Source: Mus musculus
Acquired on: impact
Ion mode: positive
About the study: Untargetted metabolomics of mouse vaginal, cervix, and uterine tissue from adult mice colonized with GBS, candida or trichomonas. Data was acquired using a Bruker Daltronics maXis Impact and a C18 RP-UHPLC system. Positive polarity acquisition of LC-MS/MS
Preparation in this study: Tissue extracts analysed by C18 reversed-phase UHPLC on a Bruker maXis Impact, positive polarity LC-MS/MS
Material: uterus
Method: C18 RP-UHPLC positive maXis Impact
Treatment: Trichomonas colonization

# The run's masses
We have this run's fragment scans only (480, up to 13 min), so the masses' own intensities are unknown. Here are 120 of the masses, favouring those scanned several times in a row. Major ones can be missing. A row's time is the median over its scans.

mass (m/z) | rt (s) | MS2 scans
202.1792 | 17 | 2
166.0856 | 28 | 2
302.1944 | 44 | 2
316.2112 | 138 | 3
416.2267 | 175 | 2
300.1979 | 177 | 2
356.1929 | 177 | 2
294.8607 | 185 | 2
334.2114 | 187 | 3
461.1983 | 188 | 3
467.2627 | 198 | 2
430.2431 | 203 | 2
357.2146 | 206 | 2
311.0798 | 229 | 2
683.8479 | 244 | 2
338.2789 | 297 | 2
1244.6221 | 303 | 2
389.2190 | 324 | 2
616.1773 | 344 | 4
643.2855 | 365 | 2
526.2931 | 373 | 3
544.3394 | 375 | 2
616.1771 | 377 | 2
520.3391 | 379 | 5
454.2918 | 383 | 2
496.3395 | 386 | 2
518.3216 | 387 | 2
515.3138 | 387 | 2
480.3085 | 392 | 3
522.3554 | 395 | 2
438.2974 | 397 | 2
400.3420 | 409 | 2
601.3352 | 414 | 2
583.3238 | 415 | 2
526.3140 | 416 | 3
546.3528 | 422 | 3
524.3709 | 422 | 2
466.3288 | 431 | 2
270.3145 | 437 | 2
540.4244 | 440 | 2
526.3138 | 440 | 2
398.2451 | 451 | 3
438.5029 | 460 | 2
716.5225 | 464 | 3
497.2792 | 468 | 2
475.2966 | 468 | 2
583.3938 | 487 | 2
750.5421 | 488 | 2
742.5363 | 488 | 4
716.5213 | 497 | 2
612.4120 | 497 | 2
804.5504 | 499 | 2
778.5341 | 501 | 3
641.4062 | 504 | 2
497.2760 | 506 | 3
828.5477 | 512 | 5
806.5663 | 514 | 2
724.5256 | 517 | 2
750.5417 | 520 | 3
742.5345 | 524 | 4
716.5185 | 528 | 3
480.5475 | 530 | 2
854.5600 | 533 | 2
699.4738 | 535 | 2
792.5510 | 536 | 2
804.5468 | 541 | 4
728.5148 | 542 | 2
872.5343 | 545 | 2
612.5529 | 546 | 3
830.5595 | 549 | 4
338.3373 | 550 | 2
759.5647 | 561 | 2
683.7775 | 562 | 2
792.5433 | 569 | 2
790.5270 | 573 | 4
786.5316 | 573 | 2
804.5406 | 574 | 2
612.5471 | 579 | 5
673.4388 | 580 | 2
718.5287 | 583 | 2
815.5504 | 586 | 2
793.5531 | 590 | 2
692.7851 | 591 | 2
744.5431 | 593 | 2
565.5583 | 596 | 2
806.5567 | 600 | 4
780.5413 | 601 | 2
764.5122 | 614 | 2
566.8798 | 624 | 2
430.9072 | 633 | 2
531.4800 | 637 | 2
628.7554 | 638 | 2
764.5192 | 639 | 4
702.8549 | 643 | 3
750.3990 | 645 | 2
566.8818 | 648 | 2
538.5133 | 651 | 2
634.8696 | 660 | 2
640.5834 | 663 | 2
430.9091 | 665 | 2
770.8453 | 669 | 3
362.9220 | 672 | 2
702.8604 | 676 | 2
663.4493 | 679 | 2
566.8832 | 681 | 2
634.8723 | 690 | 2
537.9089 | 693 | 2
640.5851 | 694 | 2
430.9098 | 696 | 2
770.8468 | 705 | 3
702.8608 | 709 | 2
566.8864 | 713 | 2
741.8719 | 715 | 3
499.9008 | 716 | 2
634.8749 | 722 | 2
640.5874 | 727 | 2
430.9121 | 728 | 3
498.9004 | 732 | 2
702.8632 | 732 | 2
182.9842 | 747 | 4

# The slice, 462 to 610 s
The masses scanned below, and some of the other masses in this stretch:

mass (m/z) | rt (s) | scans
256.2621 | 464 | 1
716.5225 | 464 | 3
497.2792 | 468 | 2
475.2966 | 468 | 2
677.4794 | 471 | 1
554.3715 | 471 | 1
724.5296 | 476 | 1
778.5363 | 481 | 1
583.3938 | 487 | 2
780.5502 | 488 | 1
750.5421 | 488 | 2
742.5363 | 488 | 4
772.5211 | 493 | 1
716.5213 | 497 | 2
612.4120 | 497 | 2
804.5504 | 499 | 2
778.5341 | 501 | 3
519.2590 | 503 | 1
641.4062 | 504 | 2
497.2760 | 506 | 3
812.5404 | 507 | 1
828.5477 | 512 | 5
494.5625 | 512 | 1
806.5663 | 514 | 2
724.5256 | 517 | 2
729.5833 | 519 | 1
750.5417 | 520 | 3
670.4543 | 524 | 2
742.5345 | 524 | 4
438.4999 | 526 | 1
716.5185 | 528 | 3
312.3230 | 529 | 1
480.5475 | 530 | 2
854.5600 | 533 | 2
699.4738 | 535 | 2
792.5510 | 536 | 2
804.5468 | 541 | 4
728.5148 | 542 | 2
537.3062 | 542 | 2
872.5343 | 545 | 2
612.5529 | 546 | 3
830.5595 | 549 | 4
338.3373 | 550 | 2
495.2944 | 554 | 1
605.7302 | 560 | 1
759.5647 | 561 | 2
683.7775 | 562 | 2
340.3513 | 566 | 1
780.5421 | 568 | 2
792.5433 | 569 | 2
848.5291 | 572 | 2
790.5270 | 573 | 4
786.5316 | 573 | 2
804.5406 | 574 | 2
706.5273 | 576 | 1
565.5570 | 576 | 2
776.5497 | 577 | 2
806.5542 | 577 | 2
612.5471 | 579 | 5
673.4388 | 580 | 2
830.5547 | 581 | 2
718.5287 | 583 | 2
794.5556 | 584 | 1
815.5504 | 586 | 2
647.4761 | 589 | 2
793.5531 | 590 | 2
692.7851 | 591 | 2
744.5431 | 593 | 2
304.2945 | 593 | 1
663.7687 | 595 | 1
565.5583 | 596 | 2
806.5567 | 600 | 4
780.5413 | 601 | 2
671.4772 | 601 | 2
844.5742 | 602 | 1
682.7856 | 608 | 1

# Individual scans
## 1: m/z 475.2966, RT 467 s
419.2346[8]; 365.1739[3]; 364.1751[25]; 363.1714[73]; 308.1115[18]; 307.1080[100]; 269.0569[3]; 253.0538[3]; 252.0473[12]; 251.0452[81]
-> Likely formula C28H43O4P ([M+H]+, ion C28H44O4P+).
Peak assignments:
  419.2346 = C24H36O4P+ (loss of C4H8)
  363.1714 = C20H28O4P+
  307.1080 = C16H20O4P+

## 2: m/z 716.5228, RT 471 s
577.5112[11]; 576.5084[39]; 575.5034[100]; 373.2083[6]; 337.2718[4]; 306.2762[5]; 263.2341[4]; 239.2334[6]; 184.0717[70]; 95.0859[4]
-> Composition C39H75NO8P+; not identified further.
Peak assignments:
  575.5034 = C37H67O4+
  337.2718 = C21H37O3+
  95.0859 = C7H11+

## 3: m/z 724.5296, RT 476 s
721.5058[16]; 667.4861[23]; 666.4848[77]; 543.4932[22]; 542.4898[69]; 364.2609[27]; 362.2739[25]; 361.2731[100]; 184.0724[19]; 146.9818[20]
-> Composition C41H75NO7P+; not identified further. Likely class: Glycerophospholipids.
Peak assignments:
  666.4848 = C38H69NO6P+ (loss of C3H6O)
  364.2609 = C18H39NO4P+
  361.2731 = C23H37O3+

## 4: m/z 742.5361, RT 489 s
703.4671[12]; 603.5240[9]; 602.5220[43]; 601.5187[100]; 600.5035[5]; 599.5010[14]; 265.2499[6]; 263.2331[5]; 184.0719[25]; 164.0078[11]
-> Composition C41H77NO8P+; not identified further.
Peak assignments:
  601.5187 = C39H69O4+
  599.5010 = C39H67O4+

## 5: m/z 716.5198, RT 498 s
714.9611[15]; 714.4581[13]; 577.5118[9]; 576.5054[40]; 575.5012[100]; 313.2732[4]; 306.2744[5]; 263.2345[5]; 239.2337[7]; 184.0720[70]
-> Composition C39H75NO8P+; not identified further.
Peak assignments:
  575.5012 = C37H67O4+
  313.2732 = C19H37O3+

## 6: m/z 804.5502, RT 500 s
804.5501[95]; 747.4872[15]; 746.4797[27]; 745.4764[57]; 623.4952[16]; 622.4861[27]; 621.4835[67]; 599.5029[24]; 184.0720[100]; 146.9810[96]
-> Composition C44H80NNaO8P+; not identified further.
Peak assignments:
  804.5501 = C44H80NNaO8P+ (precursor)
  745.4764 = C41H71NaO8P+ (loss of C3H9N)
  146.9810 = C2H5NaO4P+

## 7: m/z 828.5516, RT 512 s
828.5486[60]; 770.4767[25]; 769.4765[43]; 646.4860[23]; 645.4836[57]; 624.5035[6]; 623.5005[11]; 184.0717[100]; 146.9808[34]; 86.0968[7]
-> Tentative composition C46H80NNaO8P+. Likely class: Glycerophospholipids.
Peak assignments:
  828.5486 = C46H80NNaO8P+ (precursor)
  770.4767 = C42H70NNaO8P+ (loss of C4H10)
  769.4765 = C43H71NaO8P+ (loss of C3H9N)
  86.0968 = C5H12N+

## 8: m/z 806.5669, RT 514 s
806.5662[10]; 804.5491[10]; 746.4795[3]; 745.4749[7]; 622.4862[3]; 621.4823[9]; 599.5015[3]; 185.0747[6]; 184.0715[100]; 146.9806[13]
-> Composition C46H81NO8P+; not identified further. This scan alone may not settle the call.

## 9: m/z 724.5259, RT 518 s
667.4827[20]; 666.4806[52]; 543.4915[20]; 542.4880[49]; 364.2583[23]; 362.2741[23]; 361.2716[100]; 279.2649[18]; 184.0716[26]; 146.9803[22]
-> Composition C41H75NO7P+; not identified further. This scan alone may not settle the call.

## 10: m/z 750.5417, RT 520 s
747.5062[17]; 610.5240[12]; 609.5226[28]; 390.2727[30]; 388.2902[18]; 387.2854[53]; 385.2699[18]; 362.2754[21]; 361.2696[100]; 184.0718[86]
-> Composition C43H77NO7P+; not identified further. This scan alone may not settle the call.

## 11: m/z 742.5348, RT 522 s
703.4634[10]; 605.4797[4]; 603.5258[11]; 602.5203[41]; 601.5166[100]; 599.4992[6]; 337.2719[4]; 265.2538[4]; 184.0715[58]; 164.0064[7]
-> Composition C41H77NO8P+; not identified further.
Peak assignments:
  601.5166 = C39H69O4+
  265.2538 = C18H33O+

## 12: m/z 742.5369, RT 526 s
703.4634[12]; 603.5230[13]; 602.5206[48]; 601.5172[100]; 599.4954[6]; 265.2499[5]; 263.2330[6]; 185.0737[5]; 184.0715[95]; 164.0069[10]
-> Composition C41H77NO8P+; not identified further. This scan alone may not settle the call.
Peak assignments:
  601.5172 = C39H69O4+

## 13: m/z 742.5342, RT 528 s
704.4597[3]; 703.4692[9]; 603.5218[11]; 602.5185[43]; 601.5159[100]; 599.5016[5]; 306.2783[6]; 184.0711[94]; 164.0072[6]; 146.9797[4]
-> Composition C41H77NO8P+; not identified further. Likely class: Glycerophospholipids. This scan alone may not settle the call.
Peak assignments:
  601.5159 = C39H69O4+
  599.5016 = C39H67O4+
  306.2783 = C20H36NO+

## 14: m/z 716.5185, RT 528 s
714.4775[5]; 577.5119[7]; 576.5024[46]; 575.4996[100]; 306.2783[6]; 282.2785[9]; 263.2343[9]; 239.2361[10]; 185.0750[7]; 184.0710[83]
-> Composition C39H75NO8P+; not identified further. This scan alone may not settle the call.

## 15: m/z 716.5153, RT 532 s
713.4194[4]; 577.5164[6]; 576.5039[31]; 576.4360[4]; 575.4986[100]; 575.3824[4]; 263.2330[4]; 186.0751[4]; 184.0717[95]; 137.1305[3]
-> Composition C39H75NO8P+; not identified further.

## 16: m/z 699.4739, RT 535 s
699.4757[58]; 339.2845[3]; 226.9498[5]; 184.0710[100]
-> Tentative composition C37H68N2O8P+. This scan alone may not settle the call.

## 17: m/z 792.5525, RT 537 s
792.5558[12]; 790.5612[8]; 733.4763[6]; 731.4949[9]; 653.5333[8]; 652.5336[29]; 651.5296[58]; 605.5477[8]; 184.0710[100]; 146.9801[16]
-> Composition C45H79NO8P+; not identified further.

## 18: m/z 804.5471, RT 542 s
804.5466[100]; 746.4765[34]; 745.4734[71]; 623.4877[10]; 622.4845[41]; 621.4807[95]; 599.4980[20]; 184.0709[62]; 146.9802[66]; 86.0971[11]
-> Tentatively the lipid PC 36:4 (C44H80NO8P, [M+Na]+).
Peak assignments:
  804.5466 = C44H80NNaO8P+ (precursor)
  86.0971 = C5H12N+

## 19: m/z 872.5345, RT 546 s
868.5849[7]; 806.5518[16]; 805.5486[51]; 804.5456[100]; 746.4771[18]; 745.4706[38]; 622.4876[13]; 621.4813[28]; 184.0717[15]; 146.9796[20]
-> Tentative composition C47H80NNaO10P+. Another ion of the same compound would help confirm this.

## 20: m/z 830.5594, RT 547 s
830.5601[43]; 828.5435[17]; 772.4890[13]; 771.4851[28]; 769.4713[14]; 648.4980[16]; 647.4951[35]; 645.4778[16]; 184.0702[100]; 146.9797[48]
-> Neutral losses: C3H9N to 771.4851.

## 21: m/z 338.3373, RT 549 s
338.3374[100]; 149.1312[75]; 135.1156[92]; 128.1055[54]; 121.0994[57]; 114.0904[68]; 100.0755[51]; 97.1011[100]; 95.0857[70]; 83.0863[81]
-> Fragments with one fitting formula: 97.1011 C7H13+, 95.0857 C7H11+, 83.0863 C6H11+.

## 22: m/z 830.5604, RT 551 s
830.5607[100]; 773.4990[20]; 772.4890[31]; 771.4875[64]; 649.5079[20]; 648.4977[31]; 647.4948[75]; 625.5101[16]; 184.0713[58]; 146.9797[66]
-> Neutral losses: C3H9N to 771.4875.

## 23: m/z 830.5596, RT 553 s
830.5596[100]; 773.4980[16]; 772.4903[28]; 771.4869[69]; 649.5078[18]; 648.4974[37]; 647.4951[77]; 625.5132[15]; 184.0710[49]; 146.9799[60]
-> Neutral losses: C3H9N to 771.4869.

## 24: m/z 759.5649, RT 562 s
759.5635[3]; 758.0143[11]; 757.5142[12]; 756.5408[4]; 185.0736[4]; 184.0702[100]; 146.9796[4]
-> Tentative composition C41H80N2O8P+. Another ion of the same compound would help confirm this.

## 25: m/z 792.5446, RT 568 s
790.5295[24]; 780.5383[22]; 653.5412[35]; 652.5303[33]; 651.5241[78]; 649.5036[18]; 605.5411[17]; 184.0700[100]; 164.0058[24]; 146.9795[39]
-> Neutral losses: C2H8NO4P to 651.5241.

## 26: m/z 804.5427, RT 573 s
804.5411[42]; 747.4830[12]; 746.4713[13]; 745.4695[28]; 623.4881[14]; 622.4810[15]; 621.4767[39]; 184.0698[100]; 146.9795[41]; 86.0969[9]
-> Neutral losses: C3H9N to 745.4695. Fragments with one fitting formula: 86.0969 C5H12N+.

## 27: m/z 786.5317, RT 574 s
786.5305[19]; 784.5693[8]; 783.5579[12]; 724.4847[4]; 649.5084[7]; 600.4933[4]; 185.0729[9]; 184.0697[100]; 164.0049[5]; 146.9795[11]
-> Tentative composition C42H77NO10P+. This scan alone may not settle the call.

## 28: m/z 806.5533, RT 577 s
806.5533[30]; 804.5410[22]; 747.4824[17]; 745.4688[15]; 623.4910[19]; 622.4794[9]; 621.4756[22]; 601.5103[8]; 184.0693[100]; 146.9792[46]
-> Neutral losses: C3H9N to 747.4824.

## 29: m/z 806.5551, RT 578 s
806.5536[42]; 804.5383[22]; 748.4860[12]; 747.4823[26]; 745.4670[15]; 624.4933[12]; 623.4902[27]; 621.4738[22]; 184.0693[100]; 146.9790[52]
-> Tentative composition C46H79NO8P+. The selected precursor is its M+2 isotope peak.

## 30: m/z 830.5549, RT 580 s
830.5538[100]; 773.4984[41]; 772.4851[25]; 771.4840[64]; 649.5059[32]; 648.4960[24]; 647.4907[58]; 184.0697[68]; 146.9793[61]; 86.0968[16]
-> Neutral losses: C3H9N to 771.4840. Fragments with one fitting formula: 86.0968 C5H12N+.

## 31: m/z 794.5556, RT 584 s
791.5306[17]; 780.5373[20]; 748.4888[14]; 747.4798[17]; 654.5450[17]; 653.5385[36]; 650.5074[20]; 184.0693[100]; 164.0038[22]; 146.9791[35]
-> Neutral losses: C2H8NO4P to 653.5385.

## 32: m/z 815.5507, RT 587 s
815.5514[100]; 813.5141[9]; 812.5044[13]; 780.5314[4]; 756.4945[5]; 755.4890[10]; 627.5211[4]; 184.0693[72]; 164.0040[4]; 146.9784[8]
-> Tentative composition C46H81NaO8P+. Another ion of the same compound would help confirm this.

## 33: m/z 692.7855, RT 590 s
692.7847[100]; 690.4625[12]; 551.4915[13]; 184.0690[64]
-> Reads as inorganic or metal-containing ion. This scan alone may not settle the call.

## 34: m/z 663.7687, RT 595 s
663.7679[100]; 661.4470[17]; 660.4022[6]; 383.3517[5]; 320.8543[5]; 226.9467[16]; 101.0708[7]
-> Reads as inorganic or metal-containing ion. This scan alone may not settle the call.

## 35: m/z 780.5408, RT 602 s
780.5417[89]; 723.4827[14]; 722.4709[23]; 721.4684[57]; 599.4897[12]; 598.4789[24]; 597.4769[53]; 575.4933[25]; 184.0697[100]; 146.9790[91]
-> Neutral losses: C3H9N to 721.4684.

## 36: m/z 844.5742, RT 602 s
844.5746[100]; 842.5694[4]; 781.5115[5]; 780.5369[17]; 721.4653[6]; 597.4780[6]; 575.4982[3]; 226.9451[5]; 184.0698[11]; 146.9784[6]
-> Tentative composition C45H83NO11P+. This scan alone may not settle the call.
Peak assignments:
  780.5369 = C40H79NO11P+ (loss of C5H4)
  721.4653 = C37H70O11P+
  597.4780 = C38H63NO4+•
  226.9451 = C3H2NO9P+•

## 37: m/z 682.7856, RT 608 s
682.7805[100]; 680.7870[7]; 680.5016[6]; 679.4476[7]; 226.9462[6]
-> Reads as inorganic or metal-containing ion.

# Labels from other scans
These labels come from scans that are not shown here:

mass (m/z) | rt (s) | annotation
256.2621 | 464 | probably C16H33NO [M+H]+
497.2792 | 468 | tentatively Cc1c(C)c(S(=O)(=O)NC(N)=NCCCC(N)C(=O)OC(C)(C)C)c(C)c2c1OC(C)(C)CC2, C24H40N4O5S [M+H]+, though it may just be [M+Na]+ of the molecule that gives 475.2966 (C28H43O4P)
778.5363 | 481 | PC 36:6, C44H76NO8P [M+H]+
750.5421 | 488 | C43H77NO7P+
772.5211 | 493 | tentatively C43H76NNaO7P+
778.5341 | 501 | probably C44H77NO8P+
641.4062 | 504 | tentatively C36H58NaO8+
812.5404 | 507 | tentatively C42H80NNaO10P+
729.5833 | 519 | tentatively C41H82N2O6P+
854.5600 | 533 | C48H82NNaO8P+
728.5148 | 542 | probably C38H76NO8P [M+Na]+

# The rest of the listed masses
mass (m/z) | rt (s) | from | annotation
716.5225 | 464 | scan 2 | C39H75NO8P+
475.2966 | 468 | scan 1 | probably C28H43O4P [M+H]+
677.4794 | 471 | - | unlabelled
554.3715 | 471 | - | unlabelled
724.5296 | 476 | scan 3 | C41H75NO7P+
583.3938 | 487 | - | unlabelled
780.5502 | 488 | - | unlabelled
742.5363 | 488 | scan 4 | C41H77NO8P+
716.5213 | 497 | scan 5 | C39H75NO8P+
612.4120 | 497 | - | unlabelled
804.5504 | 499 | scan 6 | C44H80NNaO8P+
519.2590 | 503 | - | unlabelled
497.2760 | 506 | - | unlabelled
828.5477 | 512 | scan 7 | tentatively C46H80NNaO8P+
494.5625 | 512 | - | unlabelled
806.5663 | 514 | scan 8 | probably C46H81NO8P+
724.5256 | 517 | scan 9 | probably C41H75NO7P+
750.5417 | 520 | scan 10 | probably C43H77NO7P+
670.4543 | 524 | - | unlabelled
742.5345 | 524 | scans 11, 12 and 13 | C41H77NO8P+
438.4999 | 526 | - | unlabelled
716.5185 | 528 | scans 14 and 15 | probably C39H75NO8P+
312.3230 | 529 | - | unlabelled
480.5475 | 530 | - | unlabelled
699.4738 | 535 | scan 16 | tentatively C37H68N2O8P+
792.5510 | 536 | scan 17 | probably C45H79NO8P+
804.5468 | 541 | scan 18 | tentatively PC 36:4, C44H80NO8P [M+Na]+
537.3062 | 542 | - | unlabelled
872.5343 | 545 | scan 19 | tentatively C47H80NNaO10P+
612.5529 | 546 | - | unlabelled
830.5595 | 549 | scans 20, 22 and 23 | unlabelled
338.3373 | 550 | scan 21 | unlabelled
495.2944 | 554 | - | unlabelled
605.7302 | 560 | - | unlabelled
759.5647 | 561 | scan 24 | tentatively C41H80N2O8P+
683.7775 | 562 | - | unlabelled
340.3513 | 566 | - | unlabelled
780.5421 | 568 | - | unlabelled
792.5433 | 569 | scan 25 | unlabelled
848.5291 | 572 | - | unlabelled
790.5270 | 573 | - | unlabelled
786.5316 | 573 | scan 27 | tentatively C42H77NO10P+
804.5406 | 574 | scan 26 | unlabelled
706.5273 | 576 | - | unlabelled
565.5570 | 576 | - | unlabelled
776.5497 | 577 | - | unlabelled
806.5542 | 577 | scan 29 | perhaps an isotope peak of C46H79NO8P+
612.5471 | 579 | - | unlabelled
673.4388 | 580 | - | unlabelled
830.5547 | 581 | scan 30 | unlabelled
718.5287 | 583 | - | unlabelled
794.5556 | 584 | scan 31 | unlabelled
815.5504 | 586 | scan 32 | tentatively C46H81NaO8P+
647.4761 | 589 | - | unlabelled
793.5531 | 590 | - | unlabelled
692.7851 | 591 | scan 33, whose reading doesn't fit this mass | unlabelled
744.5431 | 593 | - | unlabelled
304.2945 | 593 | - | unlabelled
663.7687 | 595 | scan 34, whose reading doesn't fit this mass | unlabelled
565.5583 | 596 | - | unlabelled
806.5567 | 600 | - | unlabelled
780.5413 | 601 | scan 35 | unlabelled
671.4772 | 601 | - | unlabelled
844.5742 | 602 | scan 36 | tentatively C45H83NO11P+
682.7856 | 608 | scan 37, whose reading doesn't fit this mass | unlabelled